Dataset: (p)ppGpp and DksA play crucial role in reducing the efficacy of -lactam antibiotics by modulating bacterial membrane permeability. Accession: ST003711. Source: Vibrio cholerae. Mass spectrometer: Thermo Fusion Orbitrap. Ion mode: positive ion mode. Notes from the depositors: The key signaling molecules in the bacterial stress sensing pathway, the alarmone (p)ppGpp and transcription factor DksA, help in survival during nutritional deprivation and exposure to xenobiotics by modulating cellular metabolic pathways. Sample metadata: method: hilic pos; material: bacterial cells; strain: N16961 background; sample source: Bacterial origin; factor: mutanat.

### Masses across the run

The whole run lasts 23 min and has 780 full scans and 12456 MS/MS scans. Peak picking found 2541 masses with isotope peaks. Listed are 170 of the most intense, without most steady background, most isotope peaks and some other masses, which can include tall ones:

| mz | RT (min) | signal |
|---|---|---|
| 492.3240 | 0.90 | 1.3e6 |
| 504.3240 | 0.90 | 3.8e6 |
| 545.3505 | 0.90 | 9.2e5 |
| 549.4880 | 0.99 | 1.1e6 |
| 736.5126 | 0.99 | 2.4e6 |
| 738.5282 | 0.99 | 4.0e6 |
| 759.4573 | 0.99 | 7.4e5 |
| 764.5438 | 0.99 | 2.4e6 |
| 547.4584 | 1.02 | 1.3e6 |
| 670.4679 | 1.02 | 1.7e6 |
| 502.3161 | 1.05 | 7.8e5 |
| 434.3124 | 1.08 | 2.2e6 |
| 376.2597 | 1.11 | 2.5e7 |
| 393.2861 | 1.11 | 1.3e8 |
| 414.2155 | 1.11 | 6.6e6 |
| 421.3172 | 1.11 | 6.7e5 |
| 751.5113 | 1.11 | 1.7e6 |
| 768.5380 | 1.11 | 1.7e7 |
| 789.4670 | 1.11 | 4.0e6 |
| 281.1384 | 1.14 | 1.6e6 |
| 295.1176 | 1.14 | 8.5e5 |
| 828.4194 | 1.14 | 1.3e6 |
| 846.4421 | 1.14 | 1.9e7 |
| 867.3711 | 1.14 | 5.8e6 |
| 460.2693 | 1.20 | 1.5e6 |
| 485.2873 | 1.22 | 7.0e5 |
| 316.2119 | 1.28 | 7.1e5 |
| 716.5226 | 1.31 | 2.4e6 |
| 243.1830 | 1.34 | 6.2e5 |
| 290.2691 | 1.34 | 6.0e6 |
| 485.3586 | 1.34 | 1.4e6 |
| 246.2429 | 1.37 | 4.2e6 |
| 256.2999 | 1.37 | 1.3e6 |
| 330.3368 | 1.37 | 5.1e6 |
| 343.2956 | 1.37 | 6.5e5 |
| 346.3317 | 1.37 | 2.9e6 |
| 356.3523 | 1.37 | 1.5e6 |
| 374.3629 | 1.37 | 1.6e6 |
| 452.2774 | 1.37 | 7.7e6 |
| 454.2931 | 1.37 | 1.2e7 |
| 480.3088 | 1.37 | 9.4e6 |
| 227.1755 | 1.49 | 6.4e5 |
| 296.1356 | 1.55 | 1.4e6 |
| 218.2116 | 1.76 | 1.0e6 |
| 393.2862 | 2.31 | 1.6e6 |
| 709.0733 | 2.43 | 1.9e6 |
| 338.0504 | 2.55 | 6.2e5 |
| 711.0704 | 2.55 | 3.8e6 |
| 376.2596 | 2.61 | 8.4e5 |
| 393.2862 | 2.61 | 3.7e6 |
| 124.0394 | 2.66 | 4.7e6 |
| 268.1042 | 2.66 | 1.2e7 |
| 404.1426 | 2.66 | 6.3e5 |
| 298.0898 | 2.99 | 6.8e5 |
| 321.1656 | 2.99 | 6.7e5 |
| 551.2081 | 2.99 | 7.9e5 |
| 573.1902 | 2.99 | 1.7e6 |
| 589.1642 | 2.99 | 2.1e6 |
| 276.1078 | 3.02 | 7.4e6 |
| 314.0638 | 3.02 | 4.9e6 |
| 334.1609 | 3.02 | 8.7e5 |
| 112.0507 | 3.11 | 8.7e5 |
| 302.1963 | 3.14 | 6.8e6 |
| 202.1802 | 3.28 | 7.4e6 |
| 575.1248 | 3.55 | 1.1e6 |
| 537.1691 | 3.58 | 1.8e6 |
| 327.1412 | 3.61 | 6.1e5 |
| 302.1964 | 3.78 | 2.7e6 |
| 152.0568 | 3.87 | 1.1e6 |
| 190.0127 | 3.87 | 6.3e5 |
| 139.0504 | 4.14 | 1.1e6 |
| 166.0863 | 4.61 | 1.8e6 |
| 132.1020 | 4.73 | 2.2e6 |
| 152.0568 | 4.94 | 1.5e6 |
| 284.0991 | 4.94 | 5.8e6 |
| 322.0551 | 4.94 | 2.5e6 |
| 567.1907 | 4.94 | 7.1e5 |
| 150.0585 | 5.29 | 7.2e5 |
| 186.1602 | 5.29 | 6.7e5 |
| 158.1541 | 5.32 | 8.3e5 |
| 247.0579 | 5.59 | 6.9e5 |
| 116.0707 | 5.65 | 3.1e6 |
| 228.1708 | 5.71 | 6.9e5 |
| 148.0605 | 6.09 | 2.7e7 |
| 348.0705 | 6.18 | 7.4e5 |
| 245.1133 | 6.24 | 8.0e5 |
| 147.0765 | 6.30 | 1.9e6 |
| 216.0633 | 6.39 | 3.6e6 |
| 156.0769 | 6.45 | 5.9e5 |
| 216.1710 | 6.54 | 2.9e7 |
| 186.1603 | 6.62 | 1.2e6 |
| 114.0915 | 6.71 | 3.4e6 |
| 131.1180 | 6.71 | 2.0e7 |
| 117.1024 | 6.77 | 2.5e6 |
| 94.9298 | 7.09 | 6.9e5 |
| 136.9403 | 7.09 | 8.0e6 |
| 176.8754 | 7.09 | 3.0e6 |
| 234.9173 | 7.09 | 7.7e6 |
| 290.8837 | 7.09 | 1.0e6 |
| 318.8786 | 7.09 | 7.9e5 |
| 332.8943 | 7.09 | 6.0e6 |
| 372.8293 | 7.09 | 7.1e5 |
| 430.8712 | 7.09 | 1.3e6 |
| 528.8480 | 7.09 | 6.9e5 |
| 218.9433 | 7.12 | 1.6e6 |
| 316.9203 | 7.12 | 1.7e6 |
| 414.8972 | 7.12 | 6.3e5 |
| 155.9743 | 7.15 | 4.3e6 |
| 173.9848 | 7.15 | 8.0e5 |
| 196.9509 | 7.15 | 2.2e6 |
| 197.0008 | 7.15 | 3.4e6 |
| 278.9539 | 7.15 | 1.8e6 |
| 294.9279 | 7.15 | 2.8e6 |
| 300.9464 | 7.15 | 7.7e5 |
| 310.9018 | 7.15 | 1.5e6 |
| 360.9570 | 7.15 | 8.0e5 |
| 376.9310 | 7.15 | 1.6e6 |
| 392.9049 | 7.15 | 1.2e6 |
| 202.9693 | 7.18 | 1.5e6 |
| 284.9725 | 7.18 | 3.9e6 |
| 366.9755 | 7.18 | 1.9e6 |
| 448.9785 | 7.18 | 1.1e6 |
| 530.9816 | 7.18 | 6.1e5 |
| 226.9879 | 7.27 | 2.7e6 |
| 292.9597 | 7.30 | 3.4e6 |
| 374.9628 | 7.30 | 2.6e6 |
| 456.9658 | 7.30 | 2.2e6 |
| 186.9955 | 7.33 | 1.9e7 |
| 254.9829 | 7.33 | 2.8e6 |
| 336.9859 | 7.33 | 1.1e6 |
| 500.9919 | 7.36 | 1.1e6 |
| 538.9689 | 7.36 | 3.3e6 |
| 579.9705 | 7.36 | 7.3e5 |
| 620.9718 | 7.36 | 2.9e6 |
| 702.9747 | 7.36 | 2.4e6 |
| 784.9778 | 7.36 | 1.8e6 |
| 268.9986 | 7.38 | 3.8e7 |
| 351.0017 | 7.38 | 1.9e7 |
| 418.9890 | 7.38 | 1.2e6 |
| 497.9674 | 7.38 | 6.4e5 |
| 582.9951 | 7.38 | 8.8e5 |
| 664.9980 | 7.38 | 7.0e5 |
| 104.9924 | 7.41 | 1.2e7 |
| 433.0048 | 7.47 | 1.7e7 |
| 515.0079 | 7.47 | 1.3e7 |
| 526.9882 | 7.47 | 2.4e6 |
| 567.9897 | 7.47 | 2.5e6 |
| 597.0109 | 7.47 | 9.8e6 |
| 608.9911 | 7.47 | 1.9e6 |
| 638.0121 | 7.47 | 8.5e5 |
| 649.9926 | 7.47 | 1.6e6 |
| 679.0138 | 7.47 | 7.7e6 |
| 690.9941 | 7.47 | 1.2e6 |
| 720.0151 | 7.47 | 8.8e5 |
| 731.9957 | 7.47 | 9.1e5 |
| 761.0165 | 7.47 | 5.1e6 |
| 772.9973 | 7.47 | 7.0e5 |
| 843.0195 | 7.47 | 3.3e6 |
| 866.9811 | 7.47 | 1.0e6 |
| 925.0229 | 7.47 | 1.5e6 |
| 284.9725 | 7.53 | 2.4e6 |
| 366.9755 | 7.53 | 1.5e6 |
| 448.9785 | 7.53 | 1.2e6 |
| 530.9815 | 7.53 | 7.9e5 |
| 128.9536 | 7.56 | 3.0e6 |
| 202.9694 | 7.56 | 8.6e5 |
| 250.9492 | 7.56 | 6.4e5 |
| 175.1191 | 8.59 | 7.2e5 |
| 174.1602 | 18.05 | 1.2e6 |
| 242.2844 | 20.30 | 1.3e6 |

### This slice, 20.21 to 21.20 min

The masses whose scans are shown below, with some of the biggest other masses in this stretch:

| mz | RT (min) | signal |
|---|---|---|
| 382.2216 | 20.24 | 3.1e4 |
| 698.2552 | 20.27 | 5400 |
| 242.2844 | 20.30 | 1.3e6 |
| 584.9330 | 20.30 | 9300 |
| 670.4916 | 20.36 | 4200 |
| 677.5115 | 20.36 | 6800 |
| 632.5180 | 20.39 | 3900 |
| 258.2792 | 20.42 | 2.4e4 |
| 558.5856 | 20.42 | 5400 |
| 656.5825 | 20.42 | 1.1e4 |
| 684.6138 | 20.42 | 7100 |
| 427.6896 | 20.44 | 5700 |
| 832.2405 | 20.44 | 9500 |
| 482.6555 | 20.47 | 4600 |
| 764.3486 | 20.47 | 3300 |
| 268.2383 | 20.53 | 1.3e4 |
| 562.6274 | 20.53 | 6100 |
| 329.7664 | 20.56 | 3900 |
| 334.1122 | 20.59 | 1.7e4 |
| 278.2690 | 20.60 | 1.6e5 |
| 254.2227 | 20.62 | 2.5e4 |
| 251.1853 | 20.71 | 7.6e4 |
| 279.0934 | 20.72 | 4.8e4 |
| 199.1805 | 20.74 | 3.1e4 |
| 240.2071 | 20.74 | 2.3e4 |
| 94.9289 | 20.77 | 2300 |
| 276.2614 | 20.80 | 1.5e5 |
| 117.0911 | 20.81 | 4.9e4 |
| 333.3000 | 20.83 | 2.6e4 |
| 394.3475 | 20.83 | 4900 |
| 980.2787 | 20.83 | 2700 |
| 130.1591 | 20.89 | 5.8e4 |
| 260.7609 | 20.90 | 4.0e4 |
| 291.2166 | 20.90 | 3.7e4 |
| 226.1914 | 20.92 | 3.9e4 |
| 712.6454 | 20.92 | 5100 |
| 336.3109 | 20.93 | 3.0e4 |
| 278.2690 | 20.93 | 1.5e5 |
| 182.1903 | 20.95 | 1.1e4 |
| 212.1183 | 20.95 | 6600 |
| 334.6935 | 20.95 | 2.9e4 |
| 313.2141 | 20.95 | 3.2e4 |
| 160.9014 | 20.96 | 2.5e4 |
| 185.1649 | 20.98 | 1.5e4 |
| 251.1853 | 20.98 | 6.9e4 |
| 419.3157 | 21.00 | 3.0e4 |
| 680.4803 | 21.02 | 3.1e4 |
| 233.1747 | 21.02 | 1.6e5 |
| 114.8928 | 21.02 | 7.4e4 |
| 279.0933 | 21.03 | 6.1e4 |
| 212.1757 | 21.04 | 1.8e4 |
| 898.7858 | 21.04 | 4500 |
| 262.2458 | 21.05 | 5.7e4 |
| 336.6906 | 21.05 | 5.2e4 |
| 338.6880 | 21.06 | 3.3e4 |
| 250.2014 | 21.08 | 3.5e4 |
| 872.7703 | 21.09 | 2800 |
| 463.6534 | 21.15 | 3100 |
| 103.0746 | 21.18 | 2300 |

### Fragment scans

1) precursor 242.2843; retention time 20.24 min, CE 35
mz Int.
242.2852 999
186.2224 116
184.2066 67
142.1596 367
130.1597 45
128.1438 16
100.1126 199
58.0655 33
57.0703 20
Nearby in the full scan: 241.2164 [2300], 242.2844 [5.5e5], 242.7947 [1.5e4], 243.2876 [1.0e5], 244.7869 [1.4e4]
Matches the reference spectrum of Tetrabutylammonium. Formula C16H36N, ion [M]+, structure CCCC[N+](CCCC)(CCCC)CCCC.
Peak assignments: 242.2852 C16H36N+ (precursor) | 186.2224 C12H28N+ (loss of C4H8) | 184.2066 C12H26N+ (loss of C4H10) | 142.1596 C9H20N+ | 130.1597 C8H20N+ | 128.1438 C8H18N+ | 100.1126 C6H14N+

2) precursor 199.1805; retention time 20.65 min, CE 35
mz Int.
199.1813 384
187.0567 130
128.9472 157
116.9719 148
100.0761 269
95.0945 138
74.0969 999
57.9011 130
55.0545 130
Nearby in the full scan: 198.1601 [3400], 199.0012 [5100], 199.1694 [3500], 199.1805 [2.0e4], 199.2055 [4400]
Likely formula C11H22N2O ([M+H]+, ion C11H23N2O+). Likely class: Organic carbonic acids and derivatives.
Peak assignments: 199.1813 C11H23N2O+ (precursor) | 100.0761 C5H10NO+ (loss of C6H13N) | 74.0969 C4H12N+ | 55.0545 C4H7+
Chance of each structure for C11H22N2O [M+H]+: 3-cyclohexyl-1,1-diethylurea, CCN(CC)C(=O)NC1CCCCC1 (0.17) | something else (0.83)

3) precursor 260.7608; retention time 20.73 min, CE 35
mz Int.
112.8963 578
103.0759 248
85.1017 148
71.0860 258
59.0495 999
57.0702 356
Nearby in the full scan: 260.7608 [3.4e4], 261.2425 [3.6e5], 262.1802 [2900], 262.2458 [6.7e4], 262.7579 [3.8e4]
No formula scored well. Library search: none. The spectrum may be mixed.

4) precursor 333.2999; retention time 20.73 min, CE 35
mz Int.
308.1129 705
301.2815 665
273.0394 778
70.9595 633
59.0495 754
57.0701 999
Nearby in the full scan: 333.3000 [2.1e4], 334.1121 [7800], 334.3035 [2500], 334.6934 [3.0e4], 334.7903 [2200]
Ion formula probably C19H41O4+. This scan alone may not settle the call. Some main peaks are unassigned, so the spectrum may be mixed.

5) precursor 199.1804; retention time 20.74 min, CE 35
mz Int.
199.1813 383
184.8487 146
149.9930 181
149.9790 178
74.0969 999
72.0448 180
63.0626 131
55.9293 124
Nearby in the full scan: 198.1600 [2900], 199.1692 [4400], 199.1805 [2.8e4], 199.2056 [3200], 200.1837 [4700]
Ion formula probably C11H23N2O+.
Peak assignments: 199.1813 C11H23N2O+ (precursor) | 74.0969 C4H12N+ | 72.0448 C3H6NO+

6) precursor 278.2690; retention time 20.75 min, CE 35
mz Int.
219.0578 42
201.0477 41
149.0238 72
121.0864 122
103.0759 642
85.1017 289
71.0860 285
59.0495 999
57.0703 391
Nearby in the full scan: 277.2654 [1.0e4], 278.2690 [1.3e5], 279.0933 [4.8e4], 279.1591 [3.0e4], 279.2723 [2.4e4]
[M+NH4]+ of C15H32O3; a weak lead is 1-[2-(2-methoxyethoxy)ethoxy]decane, CCCCCCCCCCOCCOCCOC or something close to it. Likely class: Organooxygen compounds.
Peak assignments: 121.0864 C5H13O3+ | 103.0759 C5H11O2+ | 85.1017 C6H13+ | 71.0860 C5H11+ | 59.0495 C3H7O+ | 57.0703 C4H9+

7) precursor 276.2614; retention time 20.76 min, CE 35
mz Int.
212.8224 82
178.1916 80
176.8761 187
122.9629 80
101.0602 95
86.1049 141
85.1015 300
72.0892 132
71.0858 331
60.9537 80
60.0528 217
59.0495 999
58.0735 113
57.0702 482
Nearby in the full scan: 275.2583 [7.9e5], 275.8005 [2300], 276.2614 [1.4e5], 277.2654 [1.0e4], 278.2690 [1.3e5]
Likely formula C16H34O3 ([M+H]+, ion C16H35O3+). What was isolated is the M+1 isotope of that ion.

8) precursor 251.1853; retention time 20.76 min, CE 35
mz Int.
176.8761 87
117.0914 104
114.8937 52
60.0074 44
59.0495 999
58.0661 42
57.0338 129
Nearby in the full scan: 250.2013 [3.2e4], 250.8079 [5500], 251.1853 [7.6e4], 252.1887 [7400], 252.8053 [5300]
[M+H]+ of C12H26O5; best candidate, uncertain: Tetrapropylene glycol, CC(O)COC(C)COC(C)COC(C)CO. Likely class: Organooxygen compounds.
Peak assignments: 117.0914 C6H13O2+ | 59.0495 C3H7O+ | 57.0338 C3H5O+
Chance of each structure for C12H26O5 [M+H]+: Tetrapropylene glycol, CC(O)COC(C)COC(C)COC(C)CO (0.53) | CC(O)COC(C)COCC(C)OCC(C)O (0.06) | 1-[2-[2-(2-hydroxypropoxy)propoxy]propoxy]propan-2-ol, CC(O)COCC(C)OCC(C)OCC(C)O (0.05) | CC(O)COCC(C)OC(C)COCC(C)O (0.05) | 3-[3-[3-(3-hydroxypropoxy)propoxy]propoxy]propan-1-ol, OCCCOCCCOCCCOCCCO (0.05) | something else (0.26)

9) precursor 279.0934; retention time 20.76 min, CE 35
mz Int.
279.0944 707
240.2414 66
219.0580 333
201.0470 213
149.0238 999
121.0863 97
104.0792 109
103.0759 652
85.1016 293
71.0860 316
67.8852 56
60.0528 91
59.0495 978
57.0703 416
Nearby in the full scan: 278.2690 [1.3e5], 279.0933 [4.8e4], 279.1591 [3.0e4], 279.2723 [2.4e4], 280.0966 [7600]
Ion formula probably C18H16OP+. The spectrum may be mixed.

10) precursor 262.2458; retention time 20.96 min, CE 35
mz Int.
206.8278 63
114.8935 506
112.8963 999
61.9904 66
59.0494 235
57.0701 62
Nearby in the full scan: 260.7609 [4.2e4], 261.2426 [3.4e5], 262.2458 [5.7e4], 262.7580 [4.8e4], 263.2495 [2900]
The ion is C15H33O3+. What was isolated is the M+1 isotope of that ion.

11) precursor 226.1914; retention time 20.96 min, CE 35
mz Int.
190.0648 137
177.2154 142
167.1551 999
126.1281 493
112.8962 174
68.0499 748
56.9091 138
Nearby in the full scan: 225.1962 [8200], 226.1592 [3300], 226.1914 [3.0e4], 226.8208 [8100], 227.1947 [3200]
Candidate ion formulas, none certain: C12H24N3O+, score 0.67. Top candidate: [M+H]+ of C12H23N3O. If C12H24N3O+: peaks explained: 167.1551 C10H19N2+, 126.1281 C8H16N+, 68.0499 C4H6N+. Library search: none.

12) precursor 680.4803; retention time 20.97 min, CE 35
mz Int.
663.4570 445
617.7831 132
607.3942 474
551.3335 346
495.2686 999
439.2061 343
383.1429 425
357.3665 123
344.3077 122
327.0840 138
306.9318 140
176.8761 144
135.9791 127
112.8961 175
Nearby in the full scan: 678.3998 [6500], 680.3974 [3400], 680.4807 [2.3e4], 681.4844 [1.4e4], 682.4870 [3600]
Likely formula C42H63O4P ([M+NH4]+, ion C42H67NO4P+).
Peak assignments: 663.4570 C42H64O4P+ (loss of NH3) | 607.3942 C38H56O4P+ (loss of C4H11N) | 495.2686 C30H40O4P+ | 439.2061 C26H32O4P+ | 383.1429 C22H24O4P+ | 344.3077 C24H40O+•

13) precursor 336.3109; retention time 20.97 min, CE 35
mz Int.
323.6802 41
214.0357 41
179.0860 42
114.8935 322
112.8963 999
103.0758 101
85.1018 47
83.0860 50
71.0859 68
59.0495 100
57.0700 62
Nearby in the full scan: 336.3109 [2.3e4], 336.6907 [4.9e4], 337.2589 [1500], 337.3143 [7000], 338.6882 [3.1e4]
Ion formula probably C18H42NO4+. Some main peaks are unassigned, so the spectrum may be mixed. The spectrum may be mixed.

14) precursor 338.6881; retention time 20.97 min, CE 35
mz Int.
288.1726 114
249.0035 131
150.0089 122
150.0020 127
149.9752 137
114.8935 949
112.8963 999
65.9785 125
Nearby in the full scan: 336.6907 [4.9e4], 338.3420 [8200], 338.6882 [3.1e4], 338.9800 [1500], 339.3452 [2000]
Likely inorganic or metal-containing ion.

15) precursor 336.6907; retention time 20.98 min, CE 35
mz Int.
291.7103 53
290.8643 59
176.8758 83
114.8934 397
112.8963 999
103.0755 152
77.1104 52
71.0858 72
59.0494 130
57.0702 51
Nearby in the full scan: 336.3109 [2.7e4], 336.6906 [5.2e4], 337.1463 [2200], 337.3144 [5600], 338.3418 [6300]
Likely inorganic or metal-containing ion.

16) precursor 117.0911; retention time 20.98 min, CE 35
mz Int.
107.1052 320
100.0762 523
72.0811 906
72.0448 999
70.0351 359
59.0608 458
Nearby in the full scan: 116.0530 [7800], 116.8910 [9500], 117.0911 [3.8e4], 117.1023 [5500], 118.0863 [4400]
Ion formula probably C6H13O2+. May be an in-source fragment. Some main peaks are unassigned, so the spectrum may be mixed.

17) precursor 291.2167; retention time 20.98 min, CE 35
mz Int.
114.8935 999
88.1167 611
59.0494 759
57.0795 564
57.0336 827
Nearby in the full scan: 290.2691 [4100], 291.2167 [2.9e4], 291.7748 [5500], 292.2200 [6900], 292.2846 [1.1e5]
Ion formula probably C15H31O5+. Some main peaks are unassigned, so the spectrum may be mixed.

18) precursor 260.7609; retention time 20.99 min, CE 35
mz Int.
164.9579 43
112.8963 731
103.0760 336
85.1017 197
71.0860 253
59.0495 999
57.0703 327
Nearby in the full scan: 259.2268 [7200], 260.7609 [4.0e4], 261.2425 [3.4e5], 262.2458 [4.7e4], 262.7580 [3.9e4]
No formula scored well. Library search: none. The spectrum may be mixed.

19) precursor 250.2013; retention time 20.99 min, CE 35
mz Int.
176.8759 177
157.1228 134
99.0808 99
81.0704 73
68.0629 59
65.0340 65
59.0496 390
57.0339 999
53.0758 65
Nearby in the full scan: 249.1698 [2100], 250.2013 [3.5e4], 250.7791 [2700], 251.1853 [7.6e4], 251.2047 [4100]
Ion formula probably C12H28NO4+.
Peak assignments: 157.1228 C9H17O2+ | 99.0808 C6H11O+ | 81.0704 C6H9+ | 59.0496 C3H7O+ | 57.0339 C3H5O+
Chance of each structure for C12H24O4 [M+NH4]+: C=CCOCC(C)OCC(C)OCC(C)O (0.31) | 2-[2-(2-prop-2-enoxypropoxy)propoxy]propan-1-ol, C=CCOC(C)COC(C)COC(C)CO (0.05) | something else (0.64)

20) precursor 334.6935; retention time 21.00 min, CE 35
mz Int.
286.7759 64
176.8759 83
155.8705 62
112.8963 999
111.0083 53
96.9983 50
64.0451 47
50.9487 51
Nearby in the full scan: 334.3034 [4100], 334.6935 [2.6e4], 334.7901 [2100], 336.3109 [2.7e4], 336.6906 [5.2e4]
Likely inorganic or metal-containing ion.

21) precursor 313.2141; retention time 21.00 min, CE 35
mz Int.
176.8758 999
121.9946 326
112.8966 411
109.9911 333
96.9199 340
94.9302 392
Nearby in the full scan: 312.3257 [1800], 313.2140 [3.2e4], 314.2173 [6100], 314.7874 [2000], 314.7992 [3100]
The ion is C16H34KO3+. Another ion of the same compound would help confirm this. Some main peaks are unassigned, so the spectrum may be mixed.

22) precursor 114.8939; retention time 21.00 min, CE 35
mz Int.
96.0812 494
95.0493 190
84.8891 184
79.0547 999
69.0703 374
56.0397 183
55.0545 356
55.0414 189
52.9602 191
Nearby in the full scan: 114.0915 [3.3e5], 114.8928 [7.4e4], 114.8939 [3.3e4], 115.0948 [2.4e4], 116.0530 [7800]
No formula scored well. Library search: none.

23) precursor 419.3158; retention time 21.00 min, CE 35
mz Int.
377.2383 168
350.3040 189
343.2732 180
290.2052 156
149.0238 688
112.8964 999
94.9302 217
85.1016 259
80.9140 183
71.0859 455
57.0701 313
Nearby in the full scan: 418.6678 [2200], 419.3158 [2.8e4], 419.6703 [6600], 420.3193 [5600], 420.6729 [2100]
The ion is C26H43O4+. This scan alone may not settle the call. Some main peaks are unassigned, so the spectrum may be mixed.

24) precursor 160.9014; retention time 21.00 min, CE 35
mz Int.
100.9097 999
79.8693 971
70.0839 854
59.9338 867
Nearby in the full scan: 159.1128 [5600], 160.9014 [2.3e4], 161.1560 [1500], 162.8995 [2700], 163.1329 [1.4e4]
Likely inorganic or metal-containing ion.

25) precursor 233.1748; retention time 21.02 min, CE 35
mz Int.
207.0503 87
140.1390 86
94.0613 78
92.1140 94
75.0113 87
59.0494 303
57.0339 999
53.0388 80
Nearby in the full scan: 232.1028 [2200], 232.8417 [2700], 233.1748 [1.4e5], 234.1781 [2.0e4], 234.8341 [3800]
Ion formula probably C12H25O4+.
Peak assignments: 59.0494 C3H7O+ | 57.0339 C3H5O+ | 53.0388 C4H5+

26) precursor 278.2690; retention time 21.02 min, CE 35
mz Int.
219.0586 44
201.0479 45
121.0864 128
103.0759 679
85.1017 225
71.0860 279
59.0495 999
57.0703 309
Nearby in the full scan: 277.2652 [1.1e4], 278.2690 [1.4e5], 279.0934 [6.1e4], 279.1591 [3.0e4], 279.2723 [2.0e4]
[M+NH4]+ of C15H32O3; a weak lead is 1-[2-(2-methoxyethoxy)ethoxy]decane, CCCCCCCCCCOCCOCCOC or something close to it.
Peak assignments: 121.0864 C5H13O3+ | 103.0759 C5H11O2+ | 85.1017 C6H13+ | 71.0860 C5H11+ | 59.0495 C3H7O+ | 57.0703 C4H9+

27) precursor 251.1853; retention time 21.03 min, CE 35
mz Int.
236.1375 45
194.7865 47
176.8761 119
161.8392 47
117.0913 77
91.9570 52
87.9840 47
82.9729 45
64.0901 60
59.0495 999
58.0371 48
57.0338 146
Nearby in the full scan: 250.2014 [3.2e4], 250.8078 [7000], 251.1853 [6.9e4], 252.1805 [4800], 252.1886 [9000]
[M+H]+ of C12H26O5; best candidate, uncertain: Tetrapropylene glycol, CC(O)COC(C)COC(C)COC(C)CO. This scan alone may not settle the call.
Peak assignments: 117.0913 C6H13O2+ | 59.0495 C3H7O+ | 57.0338 C3H5O+
Chance of each structure for C12H26O5 [M+H]+: Tetrapropylene glycol, CC(O)COC(C)COC(C)COC(C)CO (0.59) | CC(O)COC(C)COCC(C)OCC(C)O (0.06) | CCC(O)OC(C)COCC(C)OC(O)CC (0.03) | something else (0.32)

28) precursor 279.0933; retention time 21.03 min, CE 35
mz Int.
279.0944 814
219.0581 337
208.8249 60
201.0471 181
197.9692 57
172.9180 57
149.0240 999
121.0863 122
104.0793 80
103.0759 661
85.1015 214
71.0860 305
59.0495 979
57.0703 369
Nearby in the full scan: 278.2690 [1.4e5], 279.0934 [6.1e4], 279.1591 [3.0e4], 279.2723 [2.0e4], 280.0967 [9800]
Ion formula probably C18H16OP+.

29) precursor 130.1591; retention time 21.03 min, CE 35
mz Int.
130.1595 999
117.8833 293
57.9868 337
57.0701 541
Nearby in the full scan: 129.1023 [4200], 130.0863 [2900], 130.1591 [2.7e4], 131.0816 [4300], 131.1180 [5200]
The ion is C8H20N+.

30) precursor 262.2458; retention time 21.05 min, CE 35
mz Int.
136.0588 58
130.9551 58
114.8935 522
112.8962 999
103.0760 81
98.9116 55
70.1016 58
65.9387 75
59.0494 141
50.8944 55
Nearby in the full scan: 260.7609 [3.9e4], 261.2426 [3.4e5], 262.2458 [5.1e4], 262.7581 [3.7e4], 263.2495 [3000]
The ion is C15H33O3+. What was isolated is the M+1 isotope of that ion.

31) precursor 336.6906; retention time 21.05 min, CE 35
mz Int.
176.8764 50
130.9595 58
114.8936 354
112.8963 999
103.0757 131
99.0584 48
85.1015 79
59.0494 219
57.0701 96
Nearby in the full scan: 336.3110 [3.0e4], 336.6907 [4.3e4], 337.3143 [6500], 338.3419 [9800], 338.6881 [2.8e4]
Likely inorganic or metal-containing ion.

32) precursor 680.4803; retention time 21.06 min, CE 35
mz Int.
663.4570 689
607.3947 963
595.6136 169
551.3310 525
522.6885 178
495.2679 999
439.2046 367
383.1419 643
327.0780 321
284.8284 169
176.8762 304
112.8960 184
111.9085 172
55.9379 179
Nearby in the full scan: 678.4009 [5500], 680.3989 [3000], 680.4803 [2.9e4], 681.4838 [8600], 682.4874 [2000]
[M+NH4]+ of C42H63O4P; best candidate, uncertain: Tris(2,4-di-tert-butylphenyl)phosphate, CC(C)(C)c1ccc(OP(=O)(Oc2ccc(C(C)(C)C)cc2C(C)(C)C)Oc2ccc(C(C)(C)C)cc2C(C)(C)C)c(C(C)(C)C)c1.
Peak assignments: 663.4570 C42H64O4P+ (loss of NH3) | 607.3947 C38H56O4P+ (loss of C4H11N) | 551.3310 C34H48O4P+ | 495.2679 C30H40O4P+ | 439.2046 C26H32O4P+ | 383.1419 C22H24O4P+
Chance of each structure for C42H63O4P [M+NH4]+: Tris(2,4-di-tert-butylphenyl)phosphate, CC(C)(C)c1ccc(OP(=O)(Oc2ccc(C(C)(C)C)cc2C(C)(C)C)Oc2ccc(C(C)(C)C)cc2C(C)(C)C)c(C(C)(C)C)c1 (0.50) | something else (0.50)

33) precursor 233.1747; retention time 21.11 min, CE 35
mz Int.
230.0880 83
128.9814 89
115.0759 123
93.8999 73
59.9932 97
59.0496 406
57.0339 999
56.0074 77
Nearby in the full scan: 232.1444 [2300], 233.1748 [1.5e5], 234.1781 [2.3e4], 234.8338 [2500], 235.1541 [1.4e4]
The ion is C12H25O4+.
Peak assignments: 115.0759 C6H11O2+ | 59.0496 C3H7O+ | 57.0339 C3H5O+
Chance of each structure: C=CCOCC(C)OCC(C)OCC(C)O as [M+H]+ (0.05) | Tetrapropylene glycol, CC(O)COC(C)COC(C)COC(C)CO as [M+H-H2O]+ (0.05) | something else (0.90)

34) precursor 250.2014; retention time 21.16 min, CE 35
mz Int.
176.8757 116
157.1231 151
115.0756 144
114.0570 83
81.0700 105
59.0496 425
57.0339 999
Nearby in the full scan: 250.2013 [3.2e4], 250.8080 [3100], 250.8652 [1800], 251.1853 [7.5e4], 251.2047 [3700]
Ion formula probably C12H28NO4+.
Peak assignments: 157.1231 C9H17O2+ | 115.0756 C6H11O2+ | 81.0700 C6H9+ | 59.0496 C3H7O+ | 57.0339 C3H5O+

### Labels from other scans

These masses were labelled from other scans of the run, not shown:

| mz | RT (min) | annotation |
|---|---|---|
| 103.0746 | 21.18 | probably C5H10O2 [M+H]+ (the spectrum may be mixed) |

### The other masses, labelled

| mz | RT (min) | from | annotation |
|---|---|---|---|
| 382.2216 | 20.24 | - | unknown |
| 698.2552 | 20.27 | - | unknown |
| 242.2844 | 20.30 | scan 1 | putatively Tetrabutylammonium, C16H36N [M]+, usually a lab contaminant |
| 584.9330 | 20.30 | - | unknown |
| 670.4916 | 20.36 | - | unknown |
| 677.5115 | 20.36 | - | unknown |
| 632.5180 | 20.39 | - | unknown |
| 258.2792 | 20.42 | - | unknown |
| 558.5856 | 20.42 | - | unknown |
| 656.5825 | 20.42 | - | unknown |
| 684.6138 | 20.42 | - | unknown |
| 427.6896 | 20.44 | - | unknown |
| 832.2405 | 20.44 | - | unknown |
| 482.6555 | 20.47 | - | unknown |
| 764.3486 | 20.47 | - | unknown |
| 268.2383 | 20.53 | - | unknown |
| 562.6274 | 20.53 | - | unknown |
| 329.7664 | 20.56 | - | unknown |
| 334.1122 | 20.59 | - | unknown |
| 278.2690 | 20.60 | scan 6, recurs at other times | tentatively 1-[2-(2-methoxyethoxy)ethoxy]decane or an isomer, C15H32O3 [M+NH4]+, usually a lab contaminant (perhaps background, or a peak's tail) |
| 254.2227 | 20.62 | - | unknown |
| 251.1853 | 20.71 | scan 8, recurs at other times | tentatively Tetrapropylene glycol, C12H26O5 [M+H]+, usually a lab contaminant (perhaps background, or a peak's tail) |
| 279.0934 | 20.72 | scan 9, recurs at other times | tentatively C18H16OP+ (the spectrum may be mixed) (perhaps background, or a peak's tail) |
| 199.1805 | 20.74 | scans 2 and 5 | probably C11H22N2O [M+H]+ |
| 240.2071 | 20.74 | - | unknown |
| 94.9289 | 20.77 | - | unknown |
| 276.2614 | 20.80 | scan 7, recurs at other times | perhaps an isotope peak of C16H35O3+ (perhaps background, or a peak's tail) |
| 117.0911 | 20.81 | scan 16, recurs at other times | tentatively C6H13O2+ (the spectrum may be mixed) (perhaps background, or a peak's tail) |
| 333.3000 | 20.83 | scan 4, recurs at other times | tentatively C19H41O4+ (the spectrum may be mixed) (perhaps background, or a peak's tail) |
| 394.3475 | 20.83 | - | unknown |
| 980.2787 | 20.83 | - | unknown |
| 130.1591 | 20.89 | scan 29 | probably C8H20N+ |
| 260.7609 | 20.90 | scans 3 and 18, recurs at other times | unknown (perhaps background, or a peak's tail) |
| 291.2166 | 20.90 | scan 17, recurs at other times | tentatively C15H31O5+ (the spectrum may be mixed) (perhaps background, or a peak's tail) |
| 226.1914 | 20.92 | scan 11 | unknown |
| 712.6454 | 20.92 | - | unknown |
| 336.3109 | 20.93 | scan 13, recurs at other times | tentatively C18H42NO4+ (the spectrum may be mixed) (perhaps background, or a peak's tail) |
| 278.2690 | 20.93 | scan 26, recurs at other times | tentatively 1-[2-(2-methoxyethoxy)ethoxy]decane or an isomer, C15H32O3 [M+NH4]+, usually a lab contaminant (perhaps background, or a peak's tail) |
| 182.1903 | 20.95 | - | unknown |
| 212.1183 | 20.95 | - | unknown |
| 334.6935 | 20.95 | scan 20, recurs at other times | probably an inorganic or metal-containing ion (perhaps background, or a peak's tail) |
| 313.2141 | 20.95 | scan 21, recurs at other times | probably C16H34KO3+ (the spectrum may be mixed) (perhaps background, or a peak's tail) |
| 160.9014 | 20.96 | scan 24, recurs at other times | probably an inorganic or metal-containing ion (perhaps background, or a peak's tail) |
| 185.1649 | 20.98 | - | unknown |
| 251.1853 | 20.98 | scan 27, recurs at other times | tentatively Tetrapropylene glycol, C12H26O5 [M+H]+, usually a lab contaminant (perhaps background, or a peak's tail) |
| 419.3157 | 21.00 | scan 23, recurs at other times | probably C26H43O4+ (the spectrum may be mixed) (perhaps background, or a peak's tail) |
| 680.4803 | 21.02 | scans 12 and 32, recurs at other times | tentatively Tris(2,4-di-tert-butylphenyl)phosphate, C42H63O4P [M+NH4]+, usually a lab contaminant (perhaps background, or a peak's tail) |
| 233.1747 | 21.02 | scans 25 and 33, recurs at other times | tentatively C12H25O4+ (perhaps background, or a peak's tail) |
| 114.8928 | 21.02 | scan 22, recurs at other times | unknown (perhaps background, or a peak's tail) |
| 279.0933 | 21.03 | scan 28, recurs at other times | tentatively C18H16OP+ (perhaps background, or a peak's tail) |
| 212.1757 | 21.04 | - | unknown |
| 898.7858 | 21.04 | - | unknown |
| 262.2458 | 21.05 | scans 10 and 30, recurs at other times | perhaps an isotope peak of C15H33O3+ (perhaps background, or a peak's tail) |
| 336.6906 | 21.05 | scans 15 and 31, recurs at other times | probably an inorganic or metal-containing ion (perhaps background, or a peak's tail) |
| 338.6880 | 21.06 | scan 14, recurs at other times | probably an inorganic or metal-containing ion (perhaps background, or a peak's tail) |
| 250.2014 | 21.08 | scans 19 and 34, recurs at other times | tentatively C12H28NO4+ (perhaps background, or a peak's tail) |
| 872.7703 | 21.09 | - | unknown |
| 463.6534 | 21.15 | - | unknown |